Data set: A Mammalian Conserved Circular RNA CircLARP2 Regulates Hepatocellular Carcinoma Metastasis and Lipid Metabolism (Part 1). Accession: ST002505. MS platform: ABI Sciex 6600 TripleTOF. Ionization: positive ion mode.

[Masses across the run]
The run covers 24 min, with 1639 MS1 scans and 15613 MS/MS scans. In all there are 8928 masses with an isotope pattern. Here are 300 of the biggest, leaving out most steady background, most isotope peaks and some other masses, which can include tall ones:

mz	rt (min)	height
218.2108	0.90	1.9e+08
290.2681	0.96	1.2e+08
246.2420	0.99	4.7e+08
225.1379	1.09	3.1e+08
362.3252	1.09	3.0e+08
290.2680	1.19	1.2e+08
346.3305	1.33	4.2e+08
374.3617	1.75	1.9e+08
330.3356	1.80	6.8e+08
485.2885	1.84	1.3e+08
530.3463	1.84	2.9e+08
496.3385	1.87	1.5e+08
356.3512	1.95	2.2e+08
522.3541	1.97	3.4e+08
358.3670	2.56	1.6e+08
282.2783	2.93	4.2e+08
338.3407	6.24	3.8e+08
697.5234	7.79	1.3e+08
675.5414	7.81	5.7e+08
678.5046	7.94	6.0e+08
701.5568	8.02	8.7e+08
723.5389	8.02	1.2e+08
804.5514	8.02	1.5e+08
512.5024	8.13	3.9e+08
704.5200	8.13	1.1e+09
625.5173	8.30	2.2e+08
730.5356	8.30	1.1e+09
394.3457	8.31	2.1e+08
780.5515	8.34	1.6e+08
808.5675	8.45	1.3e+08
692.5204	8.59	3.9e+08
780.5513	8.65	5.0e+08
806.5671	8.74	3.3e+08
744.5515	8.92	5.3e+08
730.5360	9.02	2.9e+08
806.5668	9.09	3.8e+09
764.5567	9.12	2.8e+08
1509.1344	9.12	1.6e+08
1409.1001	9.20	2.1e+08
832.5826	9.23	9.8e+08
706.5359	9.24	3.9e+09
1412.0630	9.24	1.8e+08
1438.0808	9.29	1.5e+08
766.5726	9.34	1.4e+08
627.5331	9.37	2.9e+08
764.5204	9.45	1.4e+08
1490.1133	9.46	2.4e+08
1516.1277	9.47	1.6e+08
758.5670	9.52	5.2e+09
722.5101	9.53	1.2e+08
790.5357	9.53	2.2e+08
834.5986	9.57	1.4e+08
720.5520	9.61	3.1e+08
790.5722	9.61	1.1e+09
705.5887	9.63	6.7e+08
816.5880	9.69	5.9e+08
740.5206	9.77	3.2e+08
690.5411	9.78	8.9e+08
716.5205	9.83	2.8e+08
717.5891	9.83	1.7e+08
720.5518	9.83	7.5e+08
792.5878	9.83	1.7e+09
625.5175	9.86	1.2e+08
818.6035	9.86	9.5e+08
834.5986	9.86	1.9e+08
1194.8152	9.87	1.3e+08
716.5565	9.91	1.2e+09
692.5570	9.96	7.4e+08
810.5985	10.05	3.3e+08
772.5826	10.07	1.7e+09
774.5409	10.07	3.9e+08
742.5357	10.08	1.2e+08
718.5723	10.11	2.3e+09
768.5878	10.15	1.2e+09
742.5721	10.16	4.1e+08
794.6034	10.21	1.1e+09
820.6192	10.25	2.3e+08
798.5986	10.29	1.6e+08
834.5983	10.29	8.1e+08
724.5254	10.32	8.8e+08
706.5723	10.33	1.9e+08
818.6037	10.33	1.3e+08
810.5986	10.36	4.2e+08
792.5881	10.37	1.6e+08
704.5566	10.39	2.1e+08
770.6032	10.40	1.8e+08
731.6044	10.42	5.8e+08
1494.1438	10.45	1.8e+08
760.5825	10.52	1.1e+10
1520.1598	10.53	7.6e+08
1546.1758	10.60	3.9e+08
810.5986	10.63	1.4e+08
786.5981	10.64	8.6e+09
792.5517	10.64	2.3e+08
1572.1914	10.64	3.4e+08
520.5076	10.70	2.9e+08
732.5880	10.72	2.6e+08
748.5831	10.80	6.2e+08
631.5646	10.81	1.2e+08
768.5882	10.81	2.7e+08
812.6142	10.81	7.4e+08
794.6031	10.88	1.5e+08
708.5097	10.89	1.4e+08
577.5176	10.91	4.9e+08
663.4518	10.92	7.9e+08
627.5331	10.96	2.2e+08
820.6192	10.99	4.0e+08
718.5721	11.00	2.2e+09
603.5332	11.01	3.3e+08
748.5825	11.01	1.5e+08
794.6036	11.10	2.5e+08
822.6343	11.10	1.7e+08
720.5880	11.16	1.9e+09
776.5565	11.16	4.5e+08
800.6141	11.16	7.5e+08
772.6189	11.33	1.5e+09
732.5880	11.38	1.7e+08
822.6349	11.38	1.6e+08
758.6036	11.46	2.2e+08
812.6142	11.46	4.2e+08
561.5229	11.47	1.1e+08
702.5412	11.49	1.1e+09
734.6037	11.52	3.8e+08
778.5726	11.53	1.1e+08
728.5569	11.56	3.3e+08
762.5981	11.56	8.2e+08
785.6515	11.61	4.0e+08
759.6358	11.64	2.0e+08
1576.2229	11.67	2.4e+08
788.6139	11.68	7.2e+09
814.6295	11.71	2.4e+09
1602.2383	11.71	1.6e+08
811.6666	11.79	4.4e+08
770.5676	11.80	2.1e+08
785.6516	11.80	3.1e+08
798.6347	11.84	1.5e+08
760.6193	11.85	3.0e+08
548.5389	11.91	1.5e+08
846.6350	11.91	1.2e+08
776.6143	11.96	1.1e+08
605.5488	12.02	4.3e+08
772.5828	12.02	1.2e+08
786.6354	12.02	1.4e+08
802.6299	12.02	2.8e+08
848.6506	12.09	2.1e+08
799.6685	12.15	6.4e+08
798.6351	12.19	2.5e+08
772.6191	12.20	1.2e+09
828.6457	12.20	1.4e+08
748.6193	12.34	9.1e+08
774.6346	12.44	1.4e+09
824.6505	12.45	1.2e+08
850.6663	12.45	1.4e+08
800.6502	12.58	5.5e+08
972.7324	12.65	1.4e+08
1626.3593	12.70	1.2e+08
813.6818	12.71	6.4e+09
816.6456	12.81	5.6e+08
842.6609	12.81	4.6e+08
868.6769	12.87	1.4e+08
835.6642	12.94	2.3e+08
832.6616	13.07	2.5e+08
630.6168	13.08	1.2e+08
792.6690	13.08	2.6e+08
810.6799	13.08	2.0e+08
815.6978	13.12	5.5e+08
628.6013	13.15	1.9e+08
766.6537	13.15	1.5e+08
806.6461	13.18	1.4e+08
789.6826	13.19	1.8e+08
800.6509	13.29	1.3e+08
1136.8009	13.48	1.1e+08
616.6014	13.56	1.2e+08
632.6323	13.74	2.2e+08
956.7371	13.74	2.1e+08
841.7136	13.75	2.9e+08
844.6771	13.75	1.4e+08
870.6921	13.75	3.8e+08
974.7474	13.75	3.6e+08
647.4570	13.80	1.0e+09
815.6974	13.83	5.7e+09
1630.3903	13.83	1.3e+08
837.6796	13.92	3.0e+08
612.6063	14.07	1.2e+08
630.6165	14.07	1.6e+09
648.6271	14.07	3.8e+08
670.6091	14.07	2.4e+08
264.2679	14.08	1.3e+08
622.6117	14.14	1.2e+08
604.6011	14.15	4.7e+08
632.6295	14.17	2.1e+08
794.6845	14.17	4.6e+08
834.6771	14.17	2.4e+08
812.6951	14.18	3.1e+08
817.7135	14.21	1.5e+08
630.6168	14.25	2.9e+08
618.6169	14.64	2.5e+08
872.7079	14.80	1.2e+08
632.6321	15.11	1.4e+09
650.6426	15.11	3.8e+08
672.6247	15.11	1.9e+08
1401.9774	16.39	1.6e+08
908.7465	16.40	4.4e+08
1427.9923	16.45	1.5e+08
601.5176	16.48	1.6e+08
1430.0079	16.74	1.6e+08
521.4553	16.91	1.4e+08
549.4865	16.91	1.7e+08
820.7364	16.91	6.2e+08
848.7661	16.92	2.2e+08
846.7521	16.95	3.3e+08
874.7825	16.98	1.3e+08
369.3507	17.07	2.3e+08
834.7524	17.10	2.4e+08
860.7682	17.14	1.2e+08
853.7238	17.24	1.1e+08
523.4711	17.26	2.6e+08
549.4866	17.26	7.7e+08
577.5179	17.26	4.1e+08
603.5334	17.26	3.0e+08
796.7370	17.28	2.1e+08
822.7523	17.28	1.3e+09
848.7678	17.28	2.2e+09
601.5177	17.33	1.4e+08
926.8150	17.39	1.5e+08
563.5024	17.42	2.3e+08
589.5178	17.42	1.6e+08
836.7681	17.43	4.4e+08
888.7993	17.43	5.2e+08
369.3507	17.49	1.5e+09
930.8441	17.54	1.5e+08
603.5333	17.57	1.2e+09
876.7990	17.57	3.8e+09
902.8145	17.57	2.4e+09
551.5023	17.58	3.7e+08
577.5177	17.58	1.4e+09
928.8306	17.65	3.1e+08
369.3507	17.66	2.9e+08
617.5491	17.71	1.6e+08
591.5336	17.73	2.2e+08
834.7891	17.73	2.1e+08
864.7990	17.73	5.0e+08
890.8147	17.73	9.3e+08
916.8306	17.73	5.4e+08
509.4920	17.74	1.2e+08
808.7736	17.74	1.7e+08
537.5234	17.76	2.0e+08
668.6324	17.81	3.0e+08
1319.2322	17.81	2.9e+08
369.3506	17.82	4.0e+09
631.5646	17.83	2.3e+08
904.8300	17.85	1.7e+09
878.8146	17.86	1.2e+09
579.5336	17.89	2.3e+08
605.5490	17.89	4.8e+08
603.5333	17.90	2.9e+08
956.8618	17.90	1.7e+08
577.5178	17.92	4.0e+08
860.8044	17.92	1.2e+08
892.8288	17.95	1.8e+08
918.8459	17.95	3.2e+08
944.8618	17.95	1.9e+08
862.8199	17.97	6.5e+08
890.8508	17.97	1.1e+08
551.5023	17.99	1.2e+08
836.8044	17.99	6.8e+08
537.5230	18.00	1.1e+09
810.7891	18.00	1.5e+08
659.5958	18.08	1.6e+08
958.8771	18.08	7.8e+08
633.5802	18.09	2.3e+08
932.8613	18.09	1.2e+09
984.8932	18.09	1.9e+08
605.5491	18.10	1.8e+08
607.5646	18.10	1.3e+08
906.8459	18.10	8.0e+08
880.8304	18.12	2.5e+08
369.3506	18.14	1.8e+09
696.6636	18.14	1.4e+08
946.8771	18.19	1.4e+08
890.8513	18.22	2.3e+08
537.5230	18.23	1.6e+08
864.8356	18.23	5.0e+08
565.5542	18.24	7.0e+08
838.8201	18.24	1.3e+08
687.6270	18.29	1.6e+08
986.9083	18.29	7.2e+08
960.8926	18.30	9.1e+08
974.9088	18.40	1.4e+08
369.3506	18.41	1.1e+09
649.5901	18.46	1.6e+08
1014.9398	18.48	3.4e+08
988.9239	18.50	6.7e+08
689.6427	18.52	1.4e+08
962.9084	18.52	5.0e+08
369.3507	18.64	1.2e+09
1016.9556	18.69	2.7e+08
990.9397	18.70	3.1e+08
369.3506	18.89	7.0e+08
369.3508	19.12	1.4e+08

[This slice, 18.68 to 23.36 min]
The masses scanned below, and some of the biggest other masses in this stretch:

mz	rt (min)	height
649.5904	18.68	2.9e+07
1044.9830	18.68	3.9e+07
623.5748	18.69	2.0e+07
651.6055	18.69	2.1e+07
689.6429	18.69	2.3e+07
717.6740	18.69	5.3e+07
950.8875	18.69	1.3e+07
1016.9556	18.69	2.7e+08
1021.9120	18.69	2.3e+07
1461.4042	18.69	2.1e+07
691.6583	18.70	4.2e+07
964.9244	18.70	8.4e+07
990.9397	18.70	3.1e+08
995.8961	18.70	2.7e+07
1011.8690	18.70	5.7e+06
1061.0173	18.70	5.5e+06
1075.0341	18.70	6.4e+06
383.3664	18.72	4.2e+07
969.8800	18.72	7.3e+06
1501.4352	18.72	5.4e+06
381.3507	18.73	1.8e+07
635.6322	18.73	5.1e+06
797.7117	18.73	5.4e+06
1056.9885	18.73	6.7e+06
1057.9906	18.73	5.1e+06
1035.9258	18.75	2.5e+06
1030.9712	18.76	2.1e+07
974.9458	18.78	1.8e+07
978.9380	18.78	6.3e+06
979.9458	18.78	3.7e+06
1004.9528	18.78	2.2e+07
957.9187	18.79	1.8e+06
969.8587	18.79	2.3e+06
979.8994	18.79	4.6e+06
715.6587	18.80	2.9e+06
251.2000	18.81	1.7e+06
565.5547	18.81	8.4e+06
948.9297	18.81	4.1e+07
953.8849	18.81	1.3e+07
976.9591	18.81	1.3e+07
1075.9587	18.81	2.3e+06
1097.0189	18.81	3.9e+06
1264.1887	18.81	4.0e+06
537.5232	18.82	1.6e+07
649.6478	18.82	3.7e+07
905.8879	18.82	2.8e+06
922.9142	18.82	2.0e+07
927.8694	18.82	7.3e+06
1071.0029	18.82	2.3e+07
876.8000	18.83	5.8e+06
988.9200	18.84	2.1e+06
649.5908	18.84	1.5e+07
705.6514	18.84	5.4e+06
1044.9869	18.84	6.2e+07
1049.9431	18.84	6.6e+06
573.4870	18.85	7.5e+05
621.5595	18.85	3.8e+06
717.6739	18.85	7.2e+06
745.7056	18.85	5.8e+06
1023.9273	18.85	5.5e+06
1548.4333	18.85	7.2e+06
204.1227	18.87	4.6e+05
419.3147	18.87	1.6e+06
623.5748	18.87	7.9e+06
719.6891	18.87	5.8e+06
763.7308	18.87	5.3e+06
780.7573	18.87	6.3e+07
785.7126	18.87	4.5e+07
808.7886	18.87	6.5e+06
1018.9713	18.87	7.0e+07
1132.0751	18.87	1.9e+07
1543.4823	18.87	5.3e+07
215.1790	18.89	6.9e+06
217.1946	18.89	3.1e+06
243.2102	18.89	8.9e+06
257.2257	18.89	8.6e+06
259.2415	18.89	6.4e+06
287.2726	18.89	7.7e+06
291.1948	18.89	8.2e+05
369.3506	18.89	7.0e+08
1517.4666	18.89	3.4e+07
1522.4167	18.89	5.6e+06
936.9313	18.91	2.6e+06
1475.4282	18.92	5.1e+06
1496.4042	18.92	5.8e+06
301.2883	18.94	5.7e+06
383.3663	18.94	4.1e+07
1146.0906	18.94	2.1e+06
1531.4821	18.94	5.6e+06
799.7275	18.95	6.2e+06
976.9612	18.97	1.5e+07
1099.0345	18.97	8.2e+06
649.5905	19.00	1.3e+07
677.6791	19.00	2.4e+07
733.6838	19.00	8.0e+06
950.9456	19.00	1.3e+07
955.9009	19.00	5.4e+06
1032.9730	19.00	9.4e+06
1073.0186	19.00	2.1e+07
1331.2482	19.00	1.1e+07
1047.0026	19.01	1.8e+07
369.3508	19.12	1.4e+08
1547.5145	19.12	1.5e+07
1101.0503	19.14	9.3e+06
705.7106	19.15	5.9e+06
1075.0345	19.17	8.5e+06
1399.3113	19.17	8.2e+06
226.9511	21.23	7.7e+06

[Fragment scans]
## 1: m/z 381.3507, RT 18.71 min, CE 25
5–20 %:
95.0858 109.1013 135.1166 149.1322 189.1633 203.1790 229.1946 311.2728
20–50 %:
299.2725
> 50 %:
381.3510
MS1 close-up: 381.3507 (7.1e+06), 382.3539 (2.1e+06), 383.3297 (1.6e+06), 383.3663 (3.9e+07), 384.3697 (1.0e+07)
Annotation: Ion formula C28H45+; adduct and structure open. (p = 0.98). Class: Steroids and steroid derivatives.
Peak formulas, by exact mass: 95.0858 = C7H11+ | 109.1013 = C8H13+ | 135.1166 = C10H15+ | 149.1322 = C11H17+ | 189.1633 = C14H21+ (loss of C14H24) | 203.1790 = C15H23+ (loss of C13H22) | 229.1946 = C17H25+ (loss of C11H20) | 311.2728 = C23H35+ (loss of C5H10) | 381.3510 = C28H45+ precursor

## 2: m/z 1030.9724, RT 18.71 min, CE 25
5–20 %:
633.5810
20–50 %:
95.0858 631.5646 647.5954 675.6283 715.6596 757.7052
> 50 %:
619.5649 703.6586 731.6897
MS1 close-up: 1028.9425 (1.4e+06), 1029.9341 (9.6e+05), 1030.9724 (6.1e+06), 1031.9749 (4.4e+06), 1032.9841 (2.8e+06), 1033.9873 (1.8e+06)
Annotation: C66H128NO6+; most likely C66H124O6 as [M+NH4]+. No structure assigned. (p = 0.97).
Peak formulas, by exact mass: 95.0858 = C7H11+ | 619.5649 = C40H75O4+ | 631.5646 = C41H75O4+ | 633.5810 = C41H77O4+ | 675.6283 = C44H83O4+ | 703.6586 = C46H87O4+ | 715.6596 = C47H87O4+ | 731.6897 = C48H91O4+ | 757.7052 = C50H93O4+

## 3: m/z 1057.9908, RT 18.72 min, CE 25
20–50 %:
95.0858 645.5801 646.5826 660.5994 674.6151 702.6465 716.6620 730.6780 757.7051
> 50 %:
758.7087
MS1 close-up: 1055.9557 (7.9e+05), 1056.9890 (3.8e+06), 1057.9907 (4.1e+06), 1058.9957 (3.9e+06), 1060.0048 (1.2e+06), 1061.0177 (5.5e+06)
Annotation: Tentative composition C68H130NO6+. The selected precursor is its M+1 isotope peak.

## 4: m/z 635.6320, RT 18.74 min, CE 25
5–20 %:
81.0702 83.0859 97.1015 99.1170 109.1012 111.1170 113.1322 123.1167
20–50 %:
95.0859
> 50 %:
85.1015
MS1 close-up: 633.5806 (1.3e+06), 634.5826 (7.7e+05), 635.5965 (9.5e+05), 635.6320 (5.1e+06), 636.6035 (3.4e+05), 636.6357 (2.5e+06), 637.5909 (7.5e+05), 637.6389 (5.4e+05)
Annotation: Formula only (level 4): C42H82O3, [M+H]+.
Peak formulas, by exact mass: 81.0702 = C6H9+ | 83.0859 = C6H11+ | 85.1015 = C6H13+ | 95.0859 = C7H11+ | 97.1015 = C7H13+ | 99.1170 = C7H15+ | 109.1012 = C8H13+ | 111.1170 = C8H15+ | 113.1322 = C8H17+ | 123.1167 = C9H15+

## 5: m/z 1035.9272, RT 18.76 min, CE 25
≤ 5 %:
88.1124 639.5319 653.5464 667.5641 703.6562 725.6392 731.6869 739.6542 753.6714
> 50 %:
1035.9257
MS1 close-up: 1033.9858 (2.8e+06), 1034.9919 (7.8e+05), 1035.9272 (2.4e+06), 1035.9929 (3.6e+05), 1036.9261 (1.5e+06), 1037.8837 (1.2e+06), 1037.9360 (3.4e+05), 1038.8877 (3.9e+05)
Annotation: Appears at about the same time as scan 2, and together they fit one molecule, C66H124O6, as [M+NH4]+ there and [M+Na]+ here. So this ion is probably C66H124NaO6+.
Peak formulas, by exact mass: 639.5319 = C40H72NaO4+ | 653.5464 = C41H74NaO4+ | 667.5641 = C42H76NaO4+ | 703.6562 = C44H88NaO4+ | 731.6869 = C46H92NaO4+ | 753.6714 = C48H90NaO4+ | 1035.9257 = C66H124NaO6+ precursor

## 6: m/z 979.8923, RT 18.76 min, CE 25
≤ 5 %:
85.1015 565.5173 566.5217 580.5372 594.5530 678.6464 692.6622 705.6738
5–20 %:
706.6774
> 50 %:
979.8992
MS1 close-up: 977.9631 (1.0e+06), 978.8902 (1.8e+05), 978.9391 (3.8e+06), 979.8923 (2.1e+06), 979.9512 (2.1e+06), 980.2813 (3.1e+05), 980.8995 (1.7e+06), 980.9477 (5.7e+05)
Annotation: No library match. Formula: undetermined. Fragments with one fitting formula: 85.1015 C6H13+. The spectrum may be mixed.

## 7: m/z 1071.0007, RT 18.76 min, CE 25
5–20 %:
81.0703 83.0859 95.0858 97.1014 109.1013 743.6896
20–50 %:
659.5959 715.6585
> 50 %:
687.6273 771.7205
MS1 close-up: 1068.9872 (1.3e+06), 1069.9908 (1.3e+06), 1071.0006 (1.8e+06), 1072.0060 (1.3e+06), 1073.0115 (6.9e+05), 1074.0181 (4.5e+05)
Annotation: C69H132NO6+; most likely C69H128O6 as [M+NH4]+. No structure assigned. (p = 0.97).
Peak formulas, by exact mass: 81.0703 = C6H9+ | 83.0859 = C6H11+ | 95.0858 = C7H11+ | 97.1014 = C7H13+ | 109.1013 = C8H13+ | 659.5959 = C43H79O4+ | 687.6273 = C45H83O4+ | 715.6585 = C47H87O4+ | 743.6896 = C49H91O4+ | 771.7205 = C51H95O4+

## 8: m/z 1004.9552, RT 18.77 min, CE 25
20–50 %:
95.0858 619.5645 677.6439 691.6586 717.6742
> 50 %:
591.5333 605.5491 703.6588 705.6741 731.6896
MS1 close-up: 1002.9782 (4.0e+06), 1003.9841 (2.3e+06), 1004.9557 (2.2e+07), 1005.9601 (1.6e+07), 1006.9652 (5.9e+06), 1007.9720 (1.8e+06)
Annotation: Lipid: TG 61:1 (C64H122O6, [M+NH4]+).
Peak formulas, by exact mass: 95.0858 = C7H11+ | 591.5333 = C38H71O4+ | 605.5491 = C39H73O4+ | 619.5645 = C40H75O4+ | 677.6439 = C44H85O4+ | 691.6586 = C45H87O4+ | 703.6588 = C46H87O4+ | 705.6741 = C46H89O4+ | 717.6742 = C47H89O4+ | 731.6896 = C48H91O4+

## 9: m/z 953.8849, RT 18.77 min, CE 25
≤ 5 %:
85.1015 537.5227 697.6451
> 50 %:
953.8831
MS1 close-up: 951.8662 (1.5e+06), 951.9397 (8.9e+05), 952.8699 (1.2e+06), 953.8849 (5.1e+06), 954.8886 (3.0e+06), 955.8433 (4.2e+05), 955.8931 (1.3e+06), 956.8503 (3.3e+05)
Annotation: Tentative composition C61H118NaO5+.
Peak formulas, by exact mass: 85.1015 = C6H13+ | 537.5227 = C35H69O3+ | 697.6451 = C45H86NaO3+ | 953.8831 = C61H118NaO5+ precursor

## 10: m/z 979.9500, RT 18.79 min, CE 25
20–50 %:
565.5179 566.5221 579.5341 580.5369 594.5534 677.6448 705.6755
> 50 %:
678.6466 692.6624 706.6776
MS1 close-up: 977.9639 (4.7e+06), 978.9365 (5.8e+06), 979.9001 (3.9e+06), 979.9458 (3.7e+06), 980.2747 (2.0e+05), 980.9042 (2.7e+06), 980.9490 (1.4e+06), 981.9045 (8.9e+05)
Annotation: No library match. Formula: undetermined. The spectrum may be mixed.

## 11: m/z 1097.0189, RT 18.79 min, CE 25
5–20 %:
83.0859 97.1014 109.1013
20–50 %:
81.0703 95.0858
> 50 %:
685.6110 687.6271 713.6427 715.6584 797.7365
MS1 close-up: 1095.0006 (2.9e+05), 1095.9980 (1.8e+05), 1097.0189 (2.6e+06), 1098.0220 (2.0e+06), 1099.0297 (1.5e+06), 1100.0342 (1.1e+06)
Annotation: C71H134NO6+; most likely C71H130O6 as [M+NH4]+. No structure assigned. (p = 0.89).
Peak formulas, by exact mass: 81.0703 = C6H9+ | 83.0859 = C6H11+ | 95.0858 = C7H11+ | 97.1014 = C7H13+ | 109.1013 = C8H13+ | 687.6271 = C45H83O4+ | 713.6427 = C47H85O4+ | 715.6584 = C47H87O4+ | 797.7365 = C53H97O4+

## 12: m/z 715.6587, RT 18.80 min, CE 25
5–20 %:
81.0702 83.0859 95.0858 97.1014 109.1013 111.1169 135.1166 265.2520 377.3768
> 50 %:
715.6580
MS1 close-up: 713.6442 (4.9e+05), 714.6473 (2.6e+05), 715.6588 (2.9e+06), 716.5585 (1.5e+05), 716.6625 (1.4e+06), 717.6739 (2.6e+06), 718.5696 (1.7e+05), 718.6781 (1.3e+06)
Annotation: Ion formula C47H87O4+; adduct and structure open. (p = 0.97).
Peak formulas, by exact mass: 81.0702 = C6H9+ | 83.0859 = C6H11+ | 95.0858 = C7H11+ | 97.1014 = C7H13+ | 109.1013 = C8H13+ | 111.1169 = C8H15+ | 135.1166 = C10H15+ | 265.2520 = C18H33O+ | 715.6580 = C47H87O4+ precursor

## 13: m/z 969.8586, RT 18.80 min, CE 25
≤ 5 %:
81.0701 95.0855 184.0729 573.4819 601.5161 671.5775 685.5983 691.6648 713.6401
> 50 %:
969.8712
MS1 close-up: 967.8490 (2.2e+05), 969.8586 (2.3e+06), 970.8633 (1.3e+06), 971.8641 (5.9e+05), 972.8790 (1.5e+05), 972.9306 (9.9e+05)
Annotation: Comes out with scan 9, and together they fit one molecule, C61H118O5, as [M+Na]+ there and [M+K]+ here. From this scan alone: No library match. Formula: undetermined. Fragments with one fitting formula: 95.0855 C7H11+, 81.0701 C6H9+.

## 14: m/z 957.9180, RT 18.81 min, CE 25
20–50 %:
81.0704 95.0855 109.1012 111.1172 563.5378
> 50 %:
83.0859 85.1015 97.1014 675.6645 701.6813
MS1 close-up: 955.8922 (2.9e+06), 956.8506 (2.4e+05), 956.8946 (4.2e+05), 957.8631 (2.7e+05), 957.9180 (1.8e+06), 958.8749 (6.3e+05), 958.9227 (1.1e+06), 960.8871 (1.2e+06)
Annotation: Tentative composition C63H121O5+.
Peak formulas, by exact mass: 81.0704 = C6H9+ | 83.0859 = C6H11+ | 85.1015 = C6H13+ | 95.0855 = C7H11+ | 97.1014 = C7H13+ | 109.1012 = C8H13+ | 111.1172 = C8H15+ | 675.6645 = C45H87O3+ | 701.6813 = C47H89O3+

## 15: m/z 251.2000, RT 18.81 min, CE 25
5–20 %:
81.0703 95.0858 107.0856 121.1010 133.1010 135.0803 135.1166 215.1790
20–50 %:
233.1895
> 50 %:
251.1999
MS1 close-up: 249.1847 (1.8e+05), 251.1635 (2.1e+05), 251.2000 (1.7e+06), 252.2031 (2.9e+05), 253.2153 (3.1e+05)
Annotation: Ion formula C16H27O2+; adduct and structure open. (p = 1.00).
Peak formulas, by exact mass: 81.0703 = C6H9+ (loss of C10H18O2) | 95.0858 = C7H11+ (loss of C9H16O2) | 107.0856 = C8H11+ (loss of C8H16O2) | 121.1010 = C9H13+ (loss of C7H14O2) | 133.1010 = C10H13+ (loss of C6H14O2) | 135.0803 = C9H11O+ (loss of C7H16O) | 135.1166 = C10H15+ (loss of C6H12O2) | 215.1790 = C16H23+ (loss of 2 H2O) | 233.1895 = C16H25O+ (loss of H2O) | 251.1999 = C16H27O2+ precursor

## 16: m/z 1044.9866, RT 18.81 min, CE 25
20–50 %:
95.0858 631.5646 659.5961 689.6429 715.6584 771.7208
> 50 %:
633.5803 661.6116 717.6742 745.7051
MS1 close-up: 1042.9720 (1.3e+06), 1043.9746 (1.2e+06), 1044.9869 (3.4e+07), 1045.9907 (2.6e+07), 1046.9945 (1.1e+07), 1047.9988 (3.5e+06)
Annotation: Tentative composition C67H130NO6+.
Peak formulas, by exact mass: 95.0858 = C7H11+ | 631.5646 = C41H75O4+ | 633.5803 = C41H77O4+ | 659.5961 = C43H79O4+ | 661.6116 = C43H81O4+ | 689.6429 = C45H85O4+ | 715.6584 = C47H87O4+ | 717.6742 = C47H89O4+ | 745.7051 = C49H93O4+ | 771.7208 = C51H95O4+

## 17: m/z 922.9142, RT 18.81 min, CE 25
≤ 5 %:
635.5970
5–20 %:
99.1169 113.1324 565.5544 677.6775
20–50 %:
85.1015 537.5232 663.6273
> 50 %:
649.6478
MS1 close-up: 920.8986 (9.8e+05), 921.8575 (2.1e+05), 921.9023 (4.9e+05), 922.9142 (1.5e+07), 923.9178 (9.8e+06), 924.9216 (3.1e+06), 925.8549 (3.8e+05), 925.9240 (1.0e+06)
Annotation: Formula C59H116O5 ([M+NH4]+), rings plus double bonds: 2. No structure assigned.
Peak formulas, by exact mass: 85.1015 = C6H13+ | 99.1169 = C7H15+ | 113.1324 = C8H17+ | 537.5232 = C35H69O3+ | 565.5544 = C37H73O3+ | 649.6478 = C43H85O3+

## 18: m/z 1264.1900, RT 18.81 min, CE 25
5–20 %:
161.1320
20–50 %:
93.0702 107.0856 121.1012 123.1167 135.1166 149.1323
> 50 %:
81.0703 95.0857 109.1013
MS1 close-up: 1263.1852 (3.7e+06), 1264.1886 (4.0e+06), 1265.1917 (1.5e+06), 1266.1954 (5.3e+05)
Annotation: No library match. Formula: undetermined. Fragments with one fitting formula: 149.1323 C11H17+, 135.1166 C10H15+, 123.1167 C9H15+, 121.1012 C9H13+, 109.1013 C8H13+, 107.0856 C8H11+, 95.0857 C7H11+, 93.0702 C7H9+, 81.0703 C6H9+.

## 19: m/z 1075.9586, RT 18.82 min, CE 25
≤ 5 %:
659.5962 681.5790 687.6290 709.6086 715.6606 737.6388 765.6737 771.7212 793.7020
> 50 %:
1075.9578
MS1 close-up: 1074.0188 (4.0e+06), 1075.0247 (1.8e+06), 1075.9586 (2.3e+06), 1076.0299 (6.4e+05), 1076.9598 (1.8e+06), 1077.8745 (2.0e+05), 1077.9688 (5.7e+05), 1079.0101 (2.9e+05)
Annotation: Comes out with scan 7, and the two masses fit one molecule, C69H128O6, as [M+NH4]+ there and [M+Na]+ here. That would make the ion C69H128NaO6+.
Peak formulas, by exact mass: 681.5790 = C43H78NaO4+ | 687.6290 = C45H83O4+ | 709.6086 = C45H82NaO4+ | 715.6606 = C47H87O4+ | 1075.9578 = C69H128NaO6+ precursor

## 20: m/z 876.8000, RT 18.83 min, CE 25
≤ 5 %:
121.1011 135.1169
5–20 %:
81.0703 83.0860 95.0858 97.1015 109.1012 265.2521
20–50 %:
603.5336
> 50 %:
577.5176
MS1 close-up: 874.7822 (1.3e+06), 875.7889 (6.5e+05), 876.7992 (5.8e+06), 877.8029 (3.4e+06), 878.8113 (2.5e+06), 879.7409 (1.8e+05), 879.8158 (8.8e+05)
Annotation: Level 3: TG 52:2 | C55H102O6 | [M+NH4]+.
Peak formulas, by exact mass: 81.0703 = C6H9+ | 83.0860 = C6H11+ | 95.0858 = C7H11+ | 97.1015 = C7H13+ | 109.1012 = C8H13+ | 121.1011 = C9H13+ | 135.1169 = C10H15+ | 265.2521 = C18H33O+ | 577.5176 = C37H69O4+ | 603.5336 = C39H71O4+

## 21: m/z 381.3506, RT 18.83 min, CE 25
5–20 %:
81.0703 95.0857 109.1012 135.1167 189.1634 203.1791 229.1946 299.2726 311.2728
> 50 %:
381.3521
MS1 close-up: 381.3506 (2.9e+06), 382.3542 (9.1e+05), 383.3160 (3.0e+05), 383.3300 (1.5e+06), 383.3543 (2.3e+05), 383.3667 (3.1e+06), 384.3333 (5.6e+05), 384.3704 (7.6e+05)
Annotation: Ion formula C28H45+; adduct and structure open. (p = 0.98).
Peak formulas, by exact mass: 81.0703 = C6H9+ | 95.0857 = C7H11+ | 109.1012 = C8H13+ | 135.1167 = C10H15+ | 189.1634 = C14H21+ (loss of C14H24) | 203.1791 = C15H23+ (loss of C13H22) | 229.1946 = C17H25+ (loss of C11H20) | 299.2726 = C22H35+ (loss of C6H10) | 311.2728 = C23H35+ (loss of C5H10) | 381.3521 = C28H45+ precursor

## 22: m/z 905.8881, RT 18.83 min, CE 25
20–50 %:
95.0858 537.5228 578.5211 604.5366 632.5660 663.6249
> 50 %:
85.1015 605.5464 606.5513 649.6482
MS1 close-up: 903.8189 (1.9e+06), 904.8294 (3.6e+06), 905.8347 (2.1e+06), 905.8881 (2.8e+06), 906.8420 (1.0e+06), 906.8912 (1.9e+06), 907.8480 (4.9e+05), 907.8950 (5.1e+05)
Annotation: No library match. Formula: undetermined. Fragments with one fitting formula: 95.0858 C7H11+, 85.1015 C6H13+.

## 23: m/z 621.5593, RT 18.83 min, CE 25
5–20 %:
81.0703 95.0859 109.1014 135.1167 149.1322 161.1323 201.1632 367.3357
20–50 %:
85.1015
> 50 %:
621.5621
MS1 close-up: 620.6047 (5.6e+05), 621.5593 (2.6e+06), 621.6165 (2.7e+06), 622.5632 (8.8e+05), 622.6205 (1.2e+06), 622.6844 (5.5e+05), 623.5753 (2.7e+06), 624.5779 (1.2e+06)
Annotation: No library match. Candidate ion formulas, none certain: C43H73O2+, score 0.90. Assuming C43H73O2+: assigned product ions: 367.3357 C27H43+, 201.1632 C15H21+, 161.1323 C12H17+, 149.1322 C11H17+, 135.1167 C10H15+, 109.1014 C8H13+, 95.0859 C7H11+, 85.1015 C6H13+, 81.0703 C6H9+. The spectrum may be mixed.

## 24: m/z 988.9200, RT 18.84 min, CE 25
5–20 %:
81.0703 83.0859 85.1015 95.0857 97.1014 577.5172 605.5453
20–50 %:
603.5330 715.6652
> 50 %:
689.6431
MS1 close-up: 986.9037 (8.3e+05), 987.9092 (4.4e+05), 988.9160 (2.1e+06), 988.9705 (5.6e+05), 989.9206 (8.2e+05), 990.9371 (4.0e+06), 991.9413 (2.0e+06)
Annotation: Tentative composition C63H122NO6+.
Peak formulas, by exact mass: 81.0703 = C6H9+ | 83.0859 = C6H11+ | 85.1015 = C6H13+ | 95.0857 = C7H11+ | 97.1014 = C7H13+ | 689.6431 = C45H85O4+

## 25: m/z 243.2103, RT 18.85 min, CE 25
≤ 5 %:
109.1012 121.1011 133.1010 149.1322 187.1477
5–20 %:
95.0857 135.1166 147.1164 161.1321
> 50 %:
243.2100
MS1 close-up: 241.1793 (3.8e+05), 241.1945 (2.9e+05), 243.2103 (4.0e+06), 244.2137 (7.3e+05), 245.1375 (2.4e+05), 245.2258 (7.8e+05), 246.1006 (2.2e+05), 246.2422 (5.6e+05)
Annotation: Ion formula C18H27+; adduct and structure open. (p = 1.00).
Peak formulas, by exact mass: 95.0857 = C7H11+ (loss of C11H16) | 109.1012 = C8H13+ (loss of C10H14) | 121.1011 = C9H13+ (loss of C9H14) | 133.1010 = C10H13+ (loss of C8H14) | 135.1166 = C10H15+ (loss of C8H12) | 147.1164 = C11H15+ (loss of C7H12) | 149.1322 = C11H17+ (loss of C7H10) | 161.1321 = C12H17+ (loss of C6H10) | 187.1477 = C14H19+ (loss of C4H8) | 243.2100 = C18H27+ precursor

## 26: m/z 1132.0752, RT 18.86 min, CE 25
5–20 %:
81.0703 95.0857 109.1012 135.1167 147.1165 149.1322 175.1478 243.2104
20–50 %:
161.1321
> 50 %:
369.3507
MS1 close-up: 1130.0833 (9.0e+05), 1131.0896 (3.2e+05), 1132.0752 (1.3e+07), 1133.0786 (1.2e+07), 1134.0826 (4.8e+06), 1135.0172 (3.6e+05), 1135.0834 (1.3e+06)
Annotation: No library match. Formula: undetermined. Fragments with one fitting formula: 161.1321 C12H17+, 149.1322 C11H17+, 147.1165 C11H15+, 135.1167 C10H15+, 109.1012 C8H13+, 95.0857 C7H11+, 81.0703 C6H9+.

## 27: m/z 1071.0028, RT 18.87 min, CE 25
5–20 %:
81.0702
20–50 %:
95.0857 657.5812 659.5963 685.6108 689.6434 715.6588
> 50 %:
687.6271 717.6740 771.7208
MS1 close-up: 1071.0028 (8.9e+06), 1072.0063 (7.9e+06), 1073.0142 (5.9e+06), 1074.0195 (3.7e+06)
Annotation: C69H132NO6+; most likely C69H128O6 as [M+NH4]+. No structure assigned. (p = 0.96). Class: Glycerolipids.
Peak formulas, by exact mass: 81.0702 = C6H9+ | 95.0857 = C7H11+ | 657.5812 = C43H77O4+ | 659.5963 = C43H79O4+ | 687.6271 = C45H83O4+ | 689.6434 = C45H85O4+ | 715.6588 = C47H87O4+ | 717.6740 = C47H89O4+ | 771.7208 = C51H95O4+

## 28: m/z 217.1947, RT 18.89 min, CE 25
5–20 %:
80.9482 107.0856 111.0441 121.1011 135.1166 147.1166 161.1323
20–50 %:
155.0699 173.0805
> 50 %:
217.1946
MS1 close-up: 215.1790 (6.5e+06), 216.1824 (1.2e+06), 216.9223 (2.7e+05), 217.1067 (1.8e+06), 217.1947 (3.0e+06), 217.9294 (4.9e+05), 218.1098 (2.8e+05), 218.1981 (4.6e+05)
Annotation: Tentative composition C16H25+.

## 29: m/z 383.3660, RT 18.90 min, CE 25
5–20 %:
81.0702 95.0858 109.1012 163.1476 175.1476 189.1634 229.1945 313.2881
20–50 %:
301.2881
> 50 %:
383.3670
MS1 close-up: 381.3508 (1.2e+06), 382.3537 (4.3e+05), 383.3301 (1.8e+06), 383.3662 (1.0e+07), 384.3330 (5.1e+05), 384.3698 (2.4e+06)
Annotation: Ion formula C28H47+; adduct and structure open. (p = 0.95).
Peak formulas, by exact mass: 81.0702 = C6H9+ | 95.0858 = C7H11+ | 109.1012 = C8H13+ | 163.1476 = C12H19+ | 175.1476 = C13H19+ | 189.1634 = C14H21+ (loss of C14H26) | 229.1945 = C17H25+ (loss of C11H22) | 383.3670 = C28H47+ precursor

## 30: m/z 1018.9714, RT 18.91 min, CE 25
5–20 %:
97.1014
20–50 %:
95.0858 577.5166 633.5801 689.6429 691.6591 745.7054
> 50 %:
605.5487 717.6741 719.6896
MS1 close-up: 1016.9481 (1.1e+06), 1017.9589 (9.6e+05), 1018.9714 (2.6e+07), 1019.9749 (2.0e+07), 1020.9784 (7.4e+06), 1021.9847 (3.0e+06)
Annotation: Lipid: TG 62:1 (C65H124O6, [M+NH4]+). Sum composition; the individual chains are not resolved.
Peak formulas, by exact mass: 95.0858 = C7H11+ | 97.1014 = C7H13+ | 605.5487 = C39H73O4+ | 633.5801 = C41H77O4+ | 689.6429 = C45H85O4+ | 691.6591 = C45H87O4+ | 717.6741 = C47H89O4+ | 719.6896 = C47H91O4+ | 745.7054 = C49H93O4+

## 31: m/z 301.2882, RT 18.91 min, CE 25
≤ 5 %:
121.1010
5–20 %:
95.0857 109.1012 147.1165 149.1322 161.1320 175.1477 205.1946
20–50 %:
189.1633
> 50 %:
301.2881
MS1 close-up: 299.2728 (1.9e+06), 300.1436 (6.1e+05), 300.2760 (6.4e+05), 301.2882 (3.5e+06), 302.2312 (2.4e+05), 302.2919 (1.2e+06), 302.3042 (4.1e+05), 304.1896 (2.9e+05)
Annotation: Ion formula C22H37+; adduct and structure open. (p = 0.97).
Peak formulas, by exact mass: 95.0857 = C7H11+ | 109.1012 = C8H13+ (loss of C14H24) | 121.1010 = C9H13+ (loss of C13H24) | 147.1165 = C11H15+ (loss of C11H22) | 149.1322 = C11H17+ (loss of C11H20) | 161.1320 = C12H17+ (loss of C10H20) | 175.1477 = C13H19+ (loss of C9H18) | 189.1633 = C14H21+ (loss of C8H16) | 205.1946 = C15H25+ (loss of C7H12) | 301.2881 = C22H37+ precursor

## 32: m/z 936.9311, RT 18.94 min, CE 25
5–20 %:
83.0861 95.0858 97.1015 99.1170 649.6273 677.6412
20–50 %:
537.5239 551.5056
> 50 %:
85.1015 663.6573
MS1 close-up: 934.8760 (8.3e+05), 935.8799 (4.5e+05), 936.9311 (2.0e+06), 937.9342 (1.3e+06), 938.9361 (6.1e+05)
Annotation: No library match. Formula: undetermined. Fragments with one fitting formula: 99.1170 C7H15+, 97.1015 C7H13+, 95.0858 C7H11+, 85.1015 C6H13+, 83.0861 C6H11+.

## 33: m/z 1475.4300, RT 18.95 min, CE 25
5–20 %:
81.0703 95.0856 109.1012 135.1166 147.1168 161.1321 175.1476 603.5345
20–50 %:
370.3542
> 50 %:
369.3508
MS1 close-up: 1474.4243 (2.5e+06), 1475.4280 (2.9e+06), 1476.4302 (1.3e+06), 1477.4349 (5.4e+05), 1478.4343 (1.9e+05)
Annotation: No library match. Formula: undetermined. Fragments with one fitting formula: 161.1321 C12H17+, 147.1168 C11H15+, 135.1166 C10H15+, 109.1012 C8H13+, 95.0856 C7H11+, 81.0703 C6H9+.

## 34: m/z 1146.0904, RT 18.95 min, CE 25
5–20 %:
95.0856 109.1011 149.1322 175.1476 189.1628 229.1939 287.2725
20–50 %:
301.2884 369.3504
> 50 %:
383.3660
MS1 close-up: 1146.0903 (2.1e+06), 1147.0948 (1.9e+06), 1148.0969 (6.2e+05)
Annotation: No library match. Formula: undetermined. Fragments with one fitting formula: 149.1322 C11H17+, 109.1011 C8H13+, 95.0856 C7H11+.

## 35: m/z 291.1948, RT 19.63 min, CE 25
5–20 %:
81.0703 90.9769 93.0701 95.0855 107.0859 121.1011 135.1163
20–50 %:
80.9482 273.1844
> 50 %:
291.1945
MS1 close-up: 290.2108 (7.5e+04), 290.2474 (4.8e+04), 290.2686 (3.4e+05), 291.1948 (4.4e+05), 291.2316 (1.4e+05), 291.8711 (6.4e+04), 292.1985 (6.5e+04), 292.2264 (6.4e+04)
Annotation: Ion formula C18H27O3+; adduct and structure open. (p = 1.00).
Peak formulas, by exact mass: 81.0703 = C6H9+ | 93.0701 = C7H9+ (loss of C11H18O3) | 95.0855 = C7H11+ (loss of C11H16O3) | 107.0859 = C8H11+ (loss of C10H16O3) | 121.1011 = C9H13+ (loss of C9H14O3) | 135.1163 = C10H15+ (loss of C8H12O3) | 273.1844 = C18H25O2+ (loss of H2O) | 291.1945 = C18H27O3+ precursor

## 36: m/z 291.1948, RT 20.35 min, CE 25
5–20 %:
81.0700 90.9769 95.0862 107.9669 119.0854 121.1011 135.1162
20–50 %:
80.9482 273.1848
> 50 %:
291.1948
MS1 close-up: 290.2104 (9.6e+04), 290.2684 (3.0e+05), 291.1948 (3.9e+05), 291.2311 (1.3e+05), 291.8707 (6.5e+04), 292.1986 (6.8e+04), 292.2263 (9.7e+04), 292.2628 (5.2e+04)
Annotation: Ion formula C18H27O3+; adduct and structure open. (p = 1.00).
Peak formulas, by exact mass: 81.0700 = C6H9+ | 95.0862 = C7H11+ (loss of C11H16O3) | 119.0854 = C9H11+ (loss of C9H16O3) | 121.1011 = C9H13+ (loss of C9H14O3) | 135.1162 = C10H15+ (loss of C8H12O3) | 273.1848 = C18H25O2+ (loss of H2O) | 291.1948 = C18H27O3+ precursor

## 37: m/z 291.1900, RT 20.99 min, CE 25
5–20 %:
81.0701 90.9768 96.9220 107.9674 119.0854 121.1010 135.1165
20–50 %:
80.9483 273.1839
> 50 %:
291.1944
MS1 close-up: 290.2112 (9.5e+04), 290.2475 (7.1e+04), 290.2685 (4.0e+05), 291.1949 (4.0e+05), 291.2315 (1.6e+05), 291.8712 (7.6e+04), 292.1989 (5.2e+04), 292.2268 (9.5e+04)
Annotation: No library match. Formula: undetermined. Fragments with one fitting formula: 135.1165 C10H15+, 121.1010 C9H13+, 119.0854 C9H11+, 81.0701 C6H9+.

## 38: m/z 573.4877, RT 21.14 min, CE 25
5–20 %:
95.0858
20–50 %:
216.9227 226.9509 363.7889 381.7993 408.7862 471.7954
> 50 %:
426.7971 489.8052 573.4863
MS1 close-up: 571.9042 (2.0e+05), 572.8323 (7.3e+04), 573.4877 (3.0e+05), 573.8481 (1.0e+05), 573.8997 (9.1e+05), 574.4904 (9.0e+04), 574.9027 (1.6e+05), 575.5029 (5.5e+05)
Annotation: Tentative composition C37H65O4+. This scan alone may not settle the call. Some main peaks are unassigned, so the spectrum may be mixed. The spectrum may be mixed.

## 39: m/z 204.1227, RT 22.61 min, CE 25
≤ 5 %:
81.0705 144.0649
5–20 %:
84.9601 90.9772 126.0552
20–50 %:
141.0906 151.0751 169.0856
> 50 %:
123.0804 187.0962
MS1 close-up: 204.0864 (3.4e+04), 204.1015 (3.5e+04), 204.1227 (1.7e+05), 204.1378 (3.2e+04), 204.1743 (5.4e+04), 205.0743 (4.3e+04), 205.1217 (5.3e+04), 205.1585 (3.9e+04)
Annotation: Ion formula C9H18NO4+; adduct and structure open. (p = 1.00).
Peak formulas, by exact mass: 81.0705 = C6H9+ (loss of C3H9NO4) | 123.0804 = C8H11O+ | 141.0906 = C8H13O2+ (loss of CH5NO2) | 151.0751 = C9H11O2+ (loss of 2 H2O + NH3) | 169.0856 = C9H13O3+ (loss of H2O + NH3) | 187.0962 = C9H15O4+ (loss of NH3)

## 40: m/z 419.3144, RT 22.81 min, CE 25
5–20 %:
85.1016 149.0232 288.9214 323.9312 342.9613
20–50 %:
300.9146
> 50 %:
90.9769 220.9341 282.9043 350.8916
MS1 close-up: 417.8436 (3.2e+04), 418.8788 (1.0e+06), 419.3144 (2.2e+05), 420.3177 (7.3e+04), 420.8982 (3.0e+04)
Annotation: Ion formula C26H43O4+; adduct and structure open. Some main peaks are unassigned, so the spectrum may be mixed. The spectrum may be mixed.

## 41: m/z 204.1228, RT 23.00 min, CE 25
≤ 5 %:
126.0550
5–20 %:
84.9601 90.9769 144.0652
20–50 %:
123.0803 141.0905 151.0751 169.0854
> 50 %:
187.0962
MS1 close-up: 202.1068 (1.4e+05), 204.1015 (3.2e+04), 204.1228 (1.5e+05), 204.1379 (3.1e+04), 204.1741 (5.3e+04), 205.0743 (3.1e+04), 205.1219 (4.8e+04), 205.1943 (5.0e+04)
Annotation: C9H18NO4+; most likely C9H14O4 as [M+NH4]+. No structure assigned. (p = 0.86).
Peak formulas, by exact mass: 123.0803 = C8H11O+ | 141.0905 = C8H13O2+ (loss of CH5NO2) | 151.0751 = C9H11O2+ (loss of 2 H2O + NH3) | 169.0854 = C9H13O3+ (loss of H2O + NH3) | 187.0962 = C9H15O4+ (loss of NH3)

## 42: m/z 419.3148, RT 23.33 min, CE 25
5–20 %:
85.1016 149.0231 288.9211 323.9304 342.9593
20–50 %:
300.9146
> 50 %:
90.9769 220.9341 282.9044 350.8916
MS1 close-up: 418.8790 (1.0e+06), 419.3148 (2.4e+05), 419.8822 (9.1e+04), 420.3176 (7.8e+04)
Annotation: Ion formula C26H43O4+; adduct and structure open. Some main peaks are unassigned, so the spectrum may be mixed. The spectrum may be mixed.

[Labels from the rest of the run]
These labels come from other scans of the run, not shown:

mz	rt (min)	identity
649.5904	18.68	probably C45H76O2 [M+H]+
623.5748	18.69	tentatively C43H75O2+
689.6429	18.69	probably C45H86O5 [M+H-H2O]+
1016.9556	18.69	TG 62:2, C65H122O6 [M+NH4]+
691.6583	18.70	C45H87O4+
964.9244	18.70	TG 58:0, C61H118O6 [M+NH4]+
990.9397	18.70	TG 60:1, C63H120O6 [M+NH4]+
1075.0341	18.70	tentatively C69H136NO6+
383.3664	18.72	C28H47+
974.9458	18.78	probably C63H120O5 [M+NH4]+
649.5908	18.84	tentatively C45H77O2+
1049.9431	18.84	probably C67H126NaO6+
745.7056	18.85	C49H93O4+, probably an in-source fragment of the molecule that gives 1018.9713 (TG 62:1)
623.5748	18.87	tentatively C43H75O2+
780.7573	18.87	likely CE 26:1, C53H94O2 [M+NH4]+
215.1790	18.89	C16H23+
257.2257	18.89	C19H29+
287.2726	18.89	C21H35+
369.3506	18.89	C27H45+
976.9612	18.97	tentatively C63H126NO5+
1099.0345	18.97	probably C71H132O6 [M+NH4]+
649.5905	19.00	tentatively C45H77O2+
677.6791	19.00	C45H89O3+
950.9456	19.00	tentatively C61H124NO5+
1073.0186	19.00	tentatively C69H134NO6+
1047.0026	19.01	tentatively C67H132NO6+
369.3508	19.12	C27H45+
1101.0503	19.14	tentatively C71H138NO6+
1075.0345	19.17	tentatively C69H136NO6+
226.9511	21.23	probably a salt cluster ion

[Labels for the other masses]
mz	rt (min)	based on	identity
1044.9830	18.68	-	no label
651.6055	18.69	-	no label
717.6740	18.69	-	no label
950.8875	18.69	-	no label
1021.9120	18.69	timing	probably [M+Na]+ of the molecule that gives 1016.9556 (TG 62:2)
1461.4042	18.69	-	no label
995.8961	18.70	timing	probably [M+Na]+ of the molecule that gives 990.9397 (TG 60:1)
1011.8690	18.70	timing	probably [M+K]+ of the molecule that gives 990.9397 (TG 60:1)
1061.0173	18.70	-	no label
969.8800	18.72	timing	probably [M+Na]+ of the molecule that gives 964.9244 (TG 58:0)
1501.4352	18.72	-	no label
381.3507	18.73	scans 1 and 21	C28H45+
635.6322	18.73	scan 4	probably C42H82O3 [M+H]+
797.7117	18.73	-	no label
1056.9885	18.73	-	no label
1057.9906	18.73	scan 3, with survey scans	probably an isotope peak of 1056.9885
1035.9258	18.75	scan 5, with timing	probably [M+Na]+ of the molecule that gives 1030.9712 (C66H124O6)
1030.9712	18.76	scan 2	probably C66H124O6 [M+NH4]+
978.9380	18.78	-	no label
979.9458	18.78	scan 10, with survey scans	probably an isotope peak of 978.9380
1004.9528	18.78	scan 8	TG 61:1, C64H122O6 [M+NH4]+
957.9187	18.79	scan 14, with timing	probably [M+H]+ of the molecule that gives 974.9458 (C63H120O5)
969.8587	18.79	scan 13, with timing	probably [M+K]+ of the molecule that gives 953.8849 (tentatively C61H118O5)
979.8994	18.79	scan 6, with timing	probably [M+Na]+ of the molecule that gives 974.9458 (C63H120O5)
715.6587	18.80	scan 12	C47H87O4+
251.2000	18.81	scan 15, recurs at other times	C16H27O2+ (perhaps background, or a peak's tail)
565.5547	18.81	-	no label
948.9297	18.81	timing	probably [M+NH4]+ of the molecule that gives 953.8849 (tentatively C61H118O5)
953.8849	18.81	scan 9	tentatively C61H118NaO5+, which with 948.9297 and 969.8587 fits [M+Na]+ of C61H118O5
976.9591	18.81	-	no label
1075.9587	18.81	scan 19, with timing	probably [M+Na]+ of the molecule that gives 1071.0029 (C69H128O6)
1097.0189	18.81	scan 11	probably C71H130O6 [M+NH4]+
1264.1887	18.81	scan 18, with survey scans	probably an isotope peak of 1263.1851
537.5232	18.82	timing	probably an in-source fragment of the molecule that gives 922.9142 (C59H116O5)
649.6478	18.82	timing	probably an in-source fragment of the molecule that gives 922.9142 (C59H116O5)
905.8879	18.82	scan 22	no label
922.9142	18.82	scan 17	probably C59H116O5 [M+NH4]+
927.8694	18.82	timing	probably [M+Na]+ of the molecule that gives 922.9142 (C59H116O5)
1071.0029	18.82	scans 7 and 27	probably C69H128O6 [M+NH4]+
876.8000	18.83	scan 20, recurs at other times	TG 52:2, C55H102O6 [M+NH4]+ (perhaps background, or a peak's tail)
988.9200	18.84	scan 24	tentatively C63H122NO6+
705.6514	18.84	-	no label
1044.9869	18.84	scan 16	tentatively C67H130NO6+
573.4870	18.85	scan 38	tentatively C37H65O4+ (the spectrum may be mixed)
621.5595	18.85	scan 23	no label
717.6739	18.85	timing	probably an in-source fragment of the molecule that gives 1018.9713 (TG 62:1)
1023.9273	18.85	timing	probably [M+Na]+ of the molecule that gives 1018.9713 (TG 62:1)
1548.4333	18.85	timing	probably [2M+Na]+ of the molecule that gives 780.7573 (likely CE 26:1)
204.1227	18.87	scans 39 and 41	probably C9H14O4 [M+NH4]+
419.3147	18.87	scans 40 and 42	probably C26H43O4+ (the spectrum may be mixed)
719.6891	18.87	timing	probably an in-source fragment of the molecule that gives 1018.9713 (TG 62:1)
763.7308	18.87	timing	probably [M+H]+ of the molecule that gives 780.7573 (likely CE 26:1)
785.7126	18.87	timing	probably [M+Na]+ of the molecule that gives 780.7573 (likely CE 26:1)
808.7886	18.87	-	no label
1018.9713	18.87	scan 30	TG 62:1, C65H124O6 [M+NH4]+
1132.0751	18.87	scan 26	no label
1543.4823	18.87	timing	probably [2M+NH4]+ of the molecule that gives 780.7573 (likely CE 26:1)
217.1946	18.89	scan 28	tentatively C16H25+
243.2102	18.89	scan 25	C18H27+
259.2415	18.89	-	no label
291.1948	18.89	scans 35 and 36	C18H27O3+
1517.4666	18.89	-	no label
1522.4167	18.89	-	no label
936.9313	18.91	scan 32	no label
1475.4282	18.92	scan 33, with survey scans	probably an isotope peak of 1474.4230
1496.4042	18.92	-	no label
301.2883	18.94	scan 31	C22H37+
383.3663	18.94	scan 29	C28H47+
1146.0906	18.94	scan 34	no label
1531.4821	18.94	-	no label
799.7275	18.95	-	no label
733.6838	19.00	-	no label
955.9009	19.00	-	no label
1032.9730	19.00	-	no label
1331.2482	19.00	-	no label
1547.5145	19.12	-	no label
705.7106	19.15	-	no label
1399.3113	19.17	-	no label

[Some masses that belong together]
- At 18.69 min, 2 masses probably come from one molecule, TG 62:2 (C65H122O6): 1016.9556 [M+NH4]+ and 1021.9120 [M+Na]+.
- At 18.70 min, 3 masses probably come from one molecule, TG 60:1 (C63H120O6): 990.9397 [M+NH4]+, 995.8961 [M+Na]+ and 1011.8690 [M+K]+.
- At 18.70 min, 2 masses probably come from one molecule, TG 58:0 (C61H118O6): 964.9244 [M+NH4]+ and 969.8800 [M+Na]+.
- At 18.76 min, 2 masses probably come from one molecule, C66H124O6: 1030.9712 [M+NH4]+ and 1035.9258 [M+Na]+.
- At 18.78 min, 3 masses probably come from one molecule, C63H120O5: 974.9458 [M+NH4]+, 957.9187 [M+H]+ and 979.8994 [M+Na]+.
- At 18.81 min, 3 masses probably come from one molecule, C61H118O5: 953.8849 [M+Na]+, 948.9297 [M+NH4]+ and 969.8587 [M+K]+.
- At 18.82 min, 2 masses probably come from one molecule, C69H128O6: 1071.0029 [M+NH4]+ and 1075.9587 [M+Na]+.
- At 18.82 min, 4 masses probably come from one molecule, C59H116O5: 922.9142 [M+NH4]+, 927.8694 [M+Na]+, 537.5232 fragment and 649.6478 fragment.
- At 18.87 min, 5 masses probably come from one molecule, TG 62:1 (C65H124O6): 1018.9713 [M+NH4]+, 1023.9273 [M+Na]+, 717.6739 fragment, 719.6891 fragment and 745.7056 fragment.
- At 18.87 min, 5 masses probably come from one molecule, likely CE 26:1 (C53H94O2): 780.7573 [M+NH4]+, 763.7308 [M+H]+, 785.7126 [M+Na]+, 1548.4333 [2M+Na]+ and 1543.4823 [2M+NH4]+.